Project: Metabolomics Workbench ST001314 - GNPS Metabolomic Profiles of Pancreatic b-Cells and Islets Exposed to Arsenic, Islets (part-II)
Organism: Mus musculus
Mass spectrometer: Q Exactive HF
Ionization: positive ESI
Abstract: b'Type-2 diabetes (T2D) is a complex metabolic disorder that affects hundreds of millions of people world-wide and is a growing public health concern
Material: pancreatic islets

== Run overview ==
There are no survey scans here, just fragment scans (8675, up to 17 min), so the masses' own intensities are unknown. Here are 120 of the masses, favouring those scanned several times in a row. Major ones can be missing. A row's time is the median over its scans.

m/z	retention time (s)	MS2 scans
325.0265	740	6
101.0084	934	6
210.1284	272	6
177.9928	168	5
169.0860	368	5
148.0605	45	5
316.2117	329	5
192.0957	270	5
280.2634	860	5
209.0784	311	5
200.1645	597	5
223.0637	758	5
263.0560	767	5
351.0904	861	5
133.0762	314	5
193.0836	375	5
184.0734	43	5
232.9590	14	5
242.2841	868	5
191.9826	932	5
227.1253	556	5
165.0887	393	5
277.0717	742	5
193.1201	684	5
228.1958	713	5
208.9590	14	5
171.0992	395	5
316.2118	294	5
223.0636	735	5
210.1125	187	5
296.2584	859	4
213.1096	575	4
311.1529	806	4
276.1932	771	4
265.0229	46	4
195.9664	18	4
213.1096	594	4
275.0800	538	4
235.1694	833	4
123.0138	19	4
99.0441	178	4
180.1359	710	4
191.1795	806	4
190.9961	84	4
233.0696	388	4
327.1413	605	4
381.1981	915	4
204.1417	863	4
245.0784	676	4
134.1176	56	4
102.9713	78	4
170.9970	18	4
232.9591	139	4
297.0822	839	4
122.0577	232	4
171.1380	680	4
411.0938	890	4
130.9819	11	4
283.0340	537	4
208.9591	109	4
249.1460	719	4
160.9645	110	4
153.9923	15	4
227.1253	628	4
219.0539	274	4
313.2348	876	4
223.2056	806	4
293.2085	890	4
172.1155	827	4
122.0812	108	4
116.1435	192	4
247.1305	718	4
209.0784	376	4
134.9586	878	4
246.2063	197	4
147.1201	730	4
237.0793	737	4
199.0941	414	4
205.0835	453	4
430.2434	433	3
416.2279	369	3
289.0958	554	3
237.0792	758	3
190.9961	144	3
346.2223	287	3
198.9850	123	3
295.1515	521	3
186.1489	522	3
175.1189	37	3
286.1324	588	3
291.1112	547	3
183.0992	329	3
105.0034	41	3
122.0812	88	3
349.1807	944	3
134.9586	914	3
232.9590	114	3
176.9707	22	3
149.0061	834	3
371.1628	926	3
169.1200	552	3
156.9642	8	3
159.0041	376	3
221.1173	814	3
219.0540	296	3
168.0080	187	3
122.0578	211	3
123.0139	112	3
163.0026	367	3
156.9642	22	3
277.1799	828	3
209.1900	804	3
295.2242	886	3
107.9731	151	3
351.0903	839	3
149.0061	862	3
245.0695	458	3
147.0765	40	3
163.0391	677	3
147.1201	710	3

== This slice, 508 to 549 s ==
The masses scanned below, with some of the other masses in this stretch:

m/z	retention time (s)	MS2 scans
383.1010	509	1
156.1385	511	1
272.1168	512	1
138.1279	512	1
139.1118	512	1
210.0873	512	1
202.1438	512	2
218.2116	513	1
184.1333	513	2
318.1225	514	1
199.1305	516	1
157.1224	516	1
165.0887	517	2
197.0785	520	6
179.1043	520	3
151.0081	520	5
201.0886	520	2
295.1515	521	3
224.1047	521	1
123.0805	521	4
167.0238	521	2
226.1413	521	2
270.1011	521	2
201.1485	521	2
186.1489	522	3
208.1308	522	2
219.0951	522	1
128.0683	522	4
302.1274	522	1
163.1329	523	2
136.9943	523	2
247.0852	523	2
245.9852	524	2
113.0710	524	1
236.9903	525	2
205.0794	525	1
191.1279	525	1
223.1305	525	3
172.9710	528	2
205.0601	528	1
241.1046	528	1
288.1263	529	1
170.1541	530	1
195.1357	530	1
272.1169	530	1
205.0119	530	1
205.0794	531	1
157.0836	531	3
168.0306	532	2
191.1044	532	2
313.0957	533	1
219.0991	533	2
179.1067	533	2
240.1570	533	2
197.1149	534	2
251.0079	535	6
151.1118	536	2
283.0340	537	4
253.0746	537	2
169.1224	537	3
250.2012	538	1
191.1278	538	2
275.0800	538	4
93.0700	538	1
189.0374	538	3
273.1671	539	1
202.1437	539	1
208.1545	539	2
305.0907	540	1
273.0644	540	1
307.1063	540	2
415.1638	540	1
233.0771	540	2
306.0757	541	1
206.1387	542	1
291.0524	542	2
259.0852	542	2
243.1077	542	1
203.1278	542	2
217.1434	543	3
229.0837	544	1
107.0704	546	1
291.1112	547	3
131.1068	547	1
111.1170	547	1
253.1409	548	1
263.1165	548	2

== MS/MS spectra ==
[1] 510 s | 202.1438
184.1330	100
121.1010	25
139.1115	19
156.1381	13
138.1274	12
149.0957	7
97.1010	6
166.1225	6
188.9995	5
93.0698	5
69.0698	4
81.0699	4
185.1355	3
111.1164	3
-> Tentatively 10-amino-10-oxodecanoic acid, NC(=O)CCCCCCCCC(=O)O (C10H19NO3, [M+H]+). Confidence 0.61. Class: Fatty Acyls.
Ranked candidates for C10H19NO3 [M+H]+: 10-amino-10-oxodecanoic acid, NC(=O)CCCCCCCCC(=O)O: 0.61; 8-amino-3,6-dimethyl-8-oxooctanoic acid, CC(CCC(C)CC(=O)O)CC(N)=O: 0.08; other: 0.31
Peak formulas, by exact mass: 69.0698 C5H9+ loss of C5H11NO3; 81.0699 C6H9+ loss of C4H11NO3; 93.0698 C7H9+; 97.1010 C7H13+ loss of C3H7NO3; 121.1010 C9H13+; 138.1274 C9H16N+ loss of CH2O2 + H2O; 139.1115 C9H15O+ loss of CH5NO2; 149.0957 C10H13O+ loss of 2 H2O + NH3; 156.1381 C9H18NO+ loss of CH2O2; 166.1225 C10H16NO+ loss of 2 H2O; 184.1330 C10H18NO2+ loss of H2O

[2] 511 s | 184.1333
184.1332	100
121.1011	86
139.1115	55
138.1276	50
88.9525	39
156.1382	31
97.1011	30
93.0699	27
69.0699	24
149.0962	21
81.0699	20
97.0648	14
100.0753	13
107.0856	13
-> Elutes with scan 1, and together they fit one molecule, C10H19NO3, as [M+H]+ there and [M+H-H2O]+ here. That would make the ion C10H18NO2+.
Peak formulas, by exact mass: 69.0699 C5H9+ loss of C5H9NO2; 81.0699 C6H9+ loss of C4H9NO2; 93.0699 C7H9+ loss of C3H9NO2; 97.0648 C6H9O+ loss of C4H9NO; 97.1011 C7H13+ loss of C3H5NO2; 100.0753 C5H10NO+ loss of C5H8O; 107.0856 C8H11+ loss of C2H7NO2; 121.1011 C9H13+ loss of CH5NO2; 138.1276 C9H16N+ loss of CH2O2; 139.1115 C9H15O+ loss of CH3NO; 149.0962 C10H13O+ loss of H2O + NH3; 156.1382 C9H18NO+ loss of CO; 184.1332 C10H18NO2+ (precursor)

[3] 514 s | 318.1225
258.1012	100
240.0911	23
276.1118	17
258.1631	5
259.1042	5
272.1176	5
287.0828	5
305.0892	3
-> Mass differences fit C2H2O to 276.1118, C2H4O2 to 258.1012.

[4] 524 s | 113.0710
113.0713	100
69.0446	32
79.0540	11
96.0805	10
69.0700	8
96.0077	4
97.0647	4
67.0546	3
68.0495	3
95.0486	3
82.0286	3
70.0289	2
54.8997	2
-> Likely formula C5H8N2O ([M+H]+, ion C5H9N2O+).

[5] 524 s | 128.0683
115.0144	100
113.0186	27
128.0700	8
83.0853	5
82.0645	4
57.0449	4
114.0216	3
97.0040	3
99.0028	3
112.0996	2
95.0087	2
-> The ion is C4H11NNaO2+. Another ion of the same compound would help confirm this. Some main peaks are unassigned, so the spectrum may be mixed.

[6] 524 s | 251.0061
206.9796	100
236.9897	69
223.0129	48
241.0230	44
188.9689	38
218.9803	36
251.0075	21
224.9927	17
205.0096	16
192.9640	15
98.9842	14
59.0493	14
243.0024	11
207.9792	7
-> Reads as inorganic or metal-containing ion. This scan alone may not settle the call. Confidence 0.78.

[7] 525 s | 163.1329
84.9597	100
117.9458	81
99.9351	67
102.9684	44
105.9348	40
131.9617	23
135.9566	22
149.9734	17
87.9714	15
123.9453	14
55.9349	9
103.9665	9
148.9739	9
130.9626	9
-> Reads as inorganic or metal-containing ion. Confidence 0.80.

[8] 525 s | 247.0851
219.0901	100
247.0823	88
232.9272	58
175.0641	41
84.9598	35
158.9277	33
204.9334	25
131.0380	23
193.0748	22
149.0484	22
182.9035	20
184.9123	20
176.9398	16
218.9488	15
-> Likely calcium adduct ion: CaC9H19O5+. This scan alone may not settle the call. Confidence 0.94.

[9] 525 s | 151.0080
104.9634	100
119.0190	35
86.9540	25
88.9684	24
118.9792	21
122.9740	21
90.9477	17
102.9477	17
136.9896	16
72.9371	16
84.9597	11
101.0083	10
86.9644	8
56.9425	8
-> Reads as inorganic or metal-containing ion. Confidence 0.80.

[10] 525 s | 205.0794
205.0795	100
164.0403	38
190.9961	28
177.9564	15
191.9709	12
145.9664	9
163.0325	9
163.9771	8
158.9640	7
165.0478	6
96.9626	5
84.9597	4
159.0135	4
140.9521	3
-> Tentative composition C11H13N2S+. This spectrum alone may not be enough to confirm it.

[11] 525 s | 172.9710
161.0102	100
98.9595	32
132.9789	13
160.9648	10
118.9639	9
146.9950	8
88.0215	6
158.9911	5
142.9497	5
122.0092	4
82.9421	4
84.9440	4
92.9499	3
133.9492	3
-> Reads as inorganic or metal-containing ion. Confidence 0.80.

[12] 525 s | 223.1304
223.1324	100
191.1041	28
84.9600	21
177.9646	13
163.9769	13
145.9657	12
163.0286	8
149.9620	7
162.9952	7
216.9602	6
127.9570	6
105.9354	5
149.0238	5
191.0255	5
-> Mass differences fit CH4O to 191.1041.

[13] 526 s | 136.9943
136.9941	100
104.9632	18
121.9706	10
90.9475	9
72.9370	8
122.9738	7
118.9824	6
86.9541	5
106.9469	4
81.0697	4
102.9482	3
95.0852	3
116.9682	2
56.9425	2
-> Reads as inorganic or metal-containing ion. Confidence 0.80.

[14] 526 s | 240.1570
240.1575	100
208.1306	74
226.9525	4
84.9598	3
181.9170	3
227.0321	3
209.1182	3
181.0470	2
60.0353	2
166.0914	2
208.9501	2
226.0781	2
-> Tentative composition C11H23NNaO3+. Another ion of the same compound would help confirm this. Confidence 0.86.
Peak formulas, by exact mass: 208.1306 C10H19NNaO2+ loss of CH4O; 240.1575 C11H23NNaO3+ (precursor)

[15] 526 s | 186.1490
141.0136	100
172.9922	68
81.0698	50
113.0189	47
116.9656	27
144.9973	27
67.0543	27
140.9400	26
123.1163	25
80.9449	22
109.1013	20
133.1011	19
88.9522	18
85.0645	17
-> The ion is C10H20NO2+. Some main peaks are unassigned, so the spectrum may be mixed.

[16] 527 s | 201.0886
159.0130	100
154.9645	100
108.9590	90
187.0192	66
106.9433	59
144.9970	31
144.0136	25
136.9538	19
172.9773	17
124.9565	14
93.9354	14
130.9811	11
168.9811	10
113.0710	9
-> The ion is C11H14NaO2+. Another ion of the same compound would help confirm this. Some main peaks are unassigned, so the spectrum may be mixed.

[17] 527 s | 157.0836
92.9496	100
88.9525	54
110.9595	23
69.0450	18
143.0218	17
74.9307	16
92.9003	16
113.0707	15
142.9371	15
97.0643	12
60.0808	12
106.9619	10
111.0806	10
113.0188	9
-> Tentative composition C6H14NaO3+. This spectrum alone may not be enough to confirm it.

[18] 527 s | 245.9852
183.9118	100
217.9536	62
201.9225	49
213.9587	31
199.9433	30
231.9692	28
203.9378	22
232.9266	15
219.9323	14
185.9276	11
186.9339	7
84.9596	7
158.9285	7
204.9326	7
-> Reads as inorganic or metal-containing ion. Confidence 0.80.

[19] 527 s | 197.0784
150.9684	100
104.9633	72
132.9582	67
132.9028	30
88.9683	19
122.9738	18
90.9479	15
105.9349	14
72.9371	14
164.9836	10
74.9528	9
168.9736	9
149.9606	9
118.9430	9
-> Reads as inorganic or metal-containing ion. Confidence 0.80.

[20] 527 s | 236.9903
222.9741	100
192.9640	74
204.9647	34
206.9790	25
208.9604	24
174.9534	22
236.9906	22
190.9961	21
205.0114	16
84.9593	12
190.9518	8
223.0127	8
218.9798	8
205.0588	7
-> Reads as inorganic or metal-containing ion. Confidence 0.80.

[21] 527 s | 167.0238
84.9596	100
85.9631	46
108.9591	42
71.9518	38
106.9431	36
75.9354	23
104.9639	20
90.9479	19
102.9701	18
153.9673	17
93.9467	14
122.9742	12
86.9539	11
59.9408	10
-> Reads as inorganic or metal-containing ion. Confidence 0.80.

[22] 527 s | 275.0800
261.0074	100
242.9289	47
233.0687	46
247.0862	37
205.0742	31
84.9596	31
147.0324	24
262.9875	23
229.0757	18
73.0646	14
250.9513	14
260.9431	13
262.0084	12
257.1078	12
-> Likely calcium adduct ion: CaC11H18NO3Na+. Confidence 0.54.

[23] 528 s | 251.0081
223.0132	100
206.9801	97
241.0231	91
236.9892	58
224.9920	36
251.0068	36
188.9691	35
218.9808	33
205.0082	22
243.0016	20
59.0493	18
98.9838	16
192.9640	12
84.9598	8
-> Mass differences fit CO to 223.0132, CH4O to 218.9808.

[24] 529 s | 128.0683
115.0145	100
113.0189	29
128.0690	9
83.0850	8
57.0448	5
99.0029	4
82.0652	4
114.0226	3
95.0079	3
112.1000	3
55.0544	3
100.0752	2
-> The ion is C4H11NNaO2+. Another ion of the same compound would help confirm this. Some main peaks are unassigned, so the spectrum may be mixed.

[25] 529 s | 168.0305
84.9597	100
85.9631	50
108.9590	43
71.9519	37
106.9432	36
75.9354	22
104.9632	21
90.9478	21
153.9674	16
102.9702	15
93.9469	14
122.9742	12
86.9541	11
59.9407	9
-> Reads as inorganic or metal-containing ion. Confidence 0.80.

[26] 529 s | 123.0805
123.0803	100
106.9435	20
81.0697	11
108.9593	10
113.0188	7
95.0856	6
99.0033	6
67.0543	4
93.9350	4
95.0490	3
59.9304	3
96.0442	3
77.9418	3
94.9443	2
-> Likely formula C8H10O ([M+H]+, ion C8H11O+).

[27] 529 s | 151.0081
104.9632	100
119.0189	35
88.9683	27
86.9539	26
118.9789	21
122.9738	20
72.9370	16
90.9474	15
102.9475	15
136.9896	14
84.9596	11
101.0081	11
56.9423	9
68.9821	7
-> Reads as inorganic or metal-containing ion. Confidence 0.80.

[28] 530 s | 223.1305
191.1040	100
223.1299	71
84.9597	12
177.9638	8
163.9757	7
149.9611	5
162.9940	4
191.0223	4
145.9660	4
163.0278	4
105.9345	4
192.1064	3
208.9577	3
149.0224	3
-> Tentative composition C11H20NaO3+. Confidence 0.89.
Ranked candidates for C11H20O3 [M+Na]+: 5-hydroxy-2-methoxy-2,6,6-trimethylhept-4-en-3-one, COC(C)(C)C(=O)C=C(O)C(C)(C)C: 0.17; other: 0.83
Peak formulas, by exact mass: 191.1040 C10H16NaO2+ loss of CH4O; 223.1299 C11H20NaO3+ (precursor)

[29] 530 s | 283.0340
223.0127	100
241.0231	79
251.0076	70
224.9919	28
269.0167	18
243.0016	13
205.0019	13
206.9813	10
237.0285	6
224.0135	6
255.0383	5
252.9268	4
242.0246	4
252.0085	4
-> Reads as metal adduct ion. Confidence 0.59.

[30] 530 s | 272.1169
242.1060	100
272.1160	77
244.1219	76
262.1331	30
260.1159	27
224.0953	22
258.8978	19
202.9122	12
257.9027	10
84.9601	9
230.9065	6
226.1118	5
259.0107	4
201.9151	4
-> Mass differences fit CO to 244.1219, CH2O to 242.1060.

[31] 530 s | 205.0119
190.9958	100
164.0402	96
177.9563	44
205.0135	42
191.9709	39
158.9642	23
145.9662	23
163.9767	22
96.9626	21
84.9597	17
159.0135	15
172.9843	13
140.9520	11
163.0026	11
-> Reads as inorganic or metal-containing ion. Confidence 0.80.

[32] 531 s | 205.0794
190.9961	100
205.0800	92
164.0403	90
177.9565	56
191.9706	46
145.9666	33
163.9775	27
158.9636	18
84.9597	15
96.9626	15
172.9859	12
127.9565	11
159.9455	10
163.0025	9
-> Tentative composition C11H13N2S+. This spectrum alone may not be enough to confirm it. Some main peaks are unassigned, so the spectrum may be mixed.

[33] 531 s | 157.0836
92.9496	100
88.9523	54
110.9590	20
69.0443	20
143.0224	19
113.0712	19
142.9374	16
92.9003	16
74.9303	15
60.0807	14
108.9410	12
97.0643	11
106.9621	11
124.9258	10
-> Tentative composition C6H14NaO3+. This spectrum alone may not be enough to confirm it.

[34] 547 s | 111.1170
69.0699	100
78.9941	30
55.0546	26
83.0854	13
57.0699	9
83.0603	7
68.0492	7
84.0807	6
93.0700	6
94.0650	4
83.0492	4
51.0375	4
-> The ion is C8H15+. Confidence 1.00.
Ranked candidates for C8H16O [M+H-H2O]+: Octanal, CCCCCCCC=O: 0.21; 1-Octen-3-ol, C=CC(O)CCCCC: 0.06; 2-Octen-4-ol, CC=CC(O)CCCC: 0.05; 3-Octen-2-ol, CCCCC=CC(C)O: 0.04; other: 0.64
Peak formulas, by exact mass: 55.0546 C4H7+ loss of C4H8; 57.0699 C4H9+ loss of C4H6; 69.0699 C5H9+ loss of C3H6; 83.0854 C6H11+ loss of C2H4

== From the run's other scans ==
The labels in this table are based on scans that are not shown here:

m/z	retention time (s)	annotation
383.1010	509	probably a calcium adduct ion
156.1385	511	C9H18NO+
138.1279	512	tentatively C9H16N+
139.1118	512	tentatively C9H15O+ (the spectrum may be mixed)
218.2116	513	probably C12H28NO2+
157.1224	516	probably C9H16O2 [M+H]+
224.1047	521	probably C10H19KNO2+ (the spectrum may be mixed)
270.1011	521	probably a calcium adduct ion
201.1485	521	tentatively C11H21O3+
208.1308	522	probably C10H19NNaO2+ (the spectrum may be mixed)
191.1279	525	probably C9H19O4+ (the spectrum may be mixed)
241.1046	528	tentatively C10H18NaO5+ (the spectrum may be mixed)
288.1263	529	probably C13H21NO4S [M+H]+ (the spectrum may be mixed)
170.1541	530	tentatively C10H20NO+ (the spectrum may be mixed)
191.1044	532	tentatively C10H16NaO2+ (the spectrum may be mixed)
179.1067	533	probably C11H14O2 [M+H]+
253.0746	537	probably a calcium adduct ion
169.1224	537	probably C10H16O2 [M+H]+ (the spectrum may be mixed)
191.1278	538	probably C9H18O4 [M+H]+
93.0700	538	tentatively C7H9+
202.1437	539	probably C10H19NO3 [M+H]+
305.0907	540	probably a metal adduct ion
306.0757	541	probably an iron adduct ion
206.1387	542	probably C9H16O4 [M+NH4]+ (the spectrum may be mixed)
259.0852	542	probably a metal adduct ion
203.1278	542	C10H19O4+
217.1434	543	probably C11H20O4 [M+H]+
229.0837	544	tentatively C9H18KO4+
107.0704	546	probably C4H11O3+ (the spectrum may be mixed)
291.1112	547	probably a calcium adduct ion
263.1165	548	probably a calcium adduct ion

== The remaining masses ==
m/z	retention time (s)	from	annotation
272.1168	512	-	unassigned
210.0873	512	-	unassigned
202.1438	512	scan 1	tentatively 10-amino-10-oxodecanoic acid, C10H19NO3 [M+H]+
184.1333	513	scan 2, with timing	probably [M+H-H2O]+ of the molecule that gives 202.1438 (tentatively 10-amino-10-oxodecanoic acid)
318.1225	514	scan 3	unassigned
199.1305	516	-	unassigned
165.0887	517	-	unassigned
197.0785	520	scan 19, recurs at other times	probably an inorganic or metal-containing ion (perhaps background, or a peak's tail)
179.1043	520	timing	probably [M+Na]+ of the molecule that gives 157.1224 (C9H16O2)
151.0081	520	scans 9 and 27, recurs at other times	probably an inorganic or metal-containing ion (perhaps background, or a peak's tail)
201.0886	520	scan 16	probably C11H14NaO2+ (the spectrum may be mixed)
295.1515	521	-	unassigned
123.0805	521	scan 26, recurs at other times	probably C8H10O [M+H]+ (perhaps background, or a peak's tail)
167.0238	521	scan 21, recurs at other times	probably an inorganic or metal-containing ion (perhaps background, or a peak's tail)
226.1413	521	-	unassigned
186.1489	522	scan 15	probably C10H20NO2+ (the spectrum may be mixed)
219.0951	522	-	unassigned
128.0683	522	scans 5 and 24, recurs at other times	probably C4H11NNaO2+ (the spectrum may be mixed) (perhaps background, or a peak's tail)
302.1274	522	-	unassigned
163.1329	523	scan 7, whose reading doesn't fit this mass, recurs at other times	unassigned (perhaps background, or a peak's tail)
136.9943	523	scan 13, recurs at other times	probably an inorganic or metal-containing ion (perhaps background, or a peak's tail)
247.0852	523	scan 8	probably a calcium adduct ion
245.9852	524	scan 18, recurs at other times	probably an inorganic or metal-containing ion (perhaps background, or a peak's tail)
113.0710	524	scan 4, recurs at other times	probably C5H8N2O [M+H]+ (perhaps background, or a peak's tail)
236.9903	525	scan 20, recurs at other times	probably an inorganic or metal-containing ion (perhaps background, or a peak's tail)
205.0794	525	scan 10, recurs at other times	tentatively C11H13N2S+ (perhaps background, or a peak's tail)
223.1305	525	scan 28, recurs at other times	tentatively C11H20NaO3+ (perhaps background, or a peak's tail)
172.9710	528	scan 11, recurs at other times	probably an inorganic or metal-containing ion (perhaps background, or a peak's tail)
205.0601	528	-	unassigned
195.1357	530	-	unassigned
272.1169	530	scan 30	unassigned
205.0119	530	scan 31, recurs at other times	probably an inorganic or metal-containing ion (perhaps background, or a peak's tail)
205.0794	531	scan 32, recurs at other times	tentatively C11H13N2S+ (the spectrum may be mixed) (perhaps background, or a peak's tail)
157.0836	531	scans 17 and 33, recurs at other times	tentatively C6H14NaO3+ (perhaps background, or a peak's tail)
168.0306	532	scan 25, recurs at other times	probably an inorganic or metal-containing ion (perhaps background, or a peak's tail)
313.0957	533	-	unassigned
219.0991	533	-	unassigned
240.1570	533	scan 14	tentatively C11H23NNaO3+
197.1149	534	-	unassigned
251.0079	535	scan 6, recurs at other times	probably an inorganic or metal-containing ion (perhaps background, or a peak's tail)
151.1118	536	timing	probably [M+H-H2O]+ of the molecule that gives 169.1224 (C10H16O2)
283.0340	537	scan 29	probably a metal adduct ion
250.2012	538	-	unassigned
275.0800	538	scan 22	probably a calcium adduct ion
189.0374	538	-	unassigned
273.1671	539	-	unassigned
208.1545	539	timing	probably [M+NH4]+ of the molecule that gives 191.1278 (C9H18O4)
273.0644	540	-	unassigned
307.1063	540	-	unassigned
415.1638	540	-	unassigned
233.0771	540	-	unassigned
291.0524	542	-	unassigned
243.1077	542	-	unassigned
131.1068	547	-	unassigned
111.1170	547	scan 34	C8H15+
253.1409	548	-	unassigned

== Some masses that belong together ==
- At 512 s, 2 masses probably come from one molecule, tentatively 10-amino-10-oxodecanoic acid (C10H19NO3): 202.1438 [M+H]+ and 184.1333 [M+H-H2O]+.
- At 516 s, 2 masses probably come from one molecule, C9H16O2: 157.1224 [M+H]+ and 179.1043 [M+Na]+.
- At 537 s, 2 masses probably come from one molecule, C10H16O2: 169.1224 [M+H]+ and 151.1118 [M+H-H2O]+.
- At 538 s, 2 masses probably come from one molecule, C9H18O4: 191.1278 [M+H]+ and 208.1545 [M+NH4]+.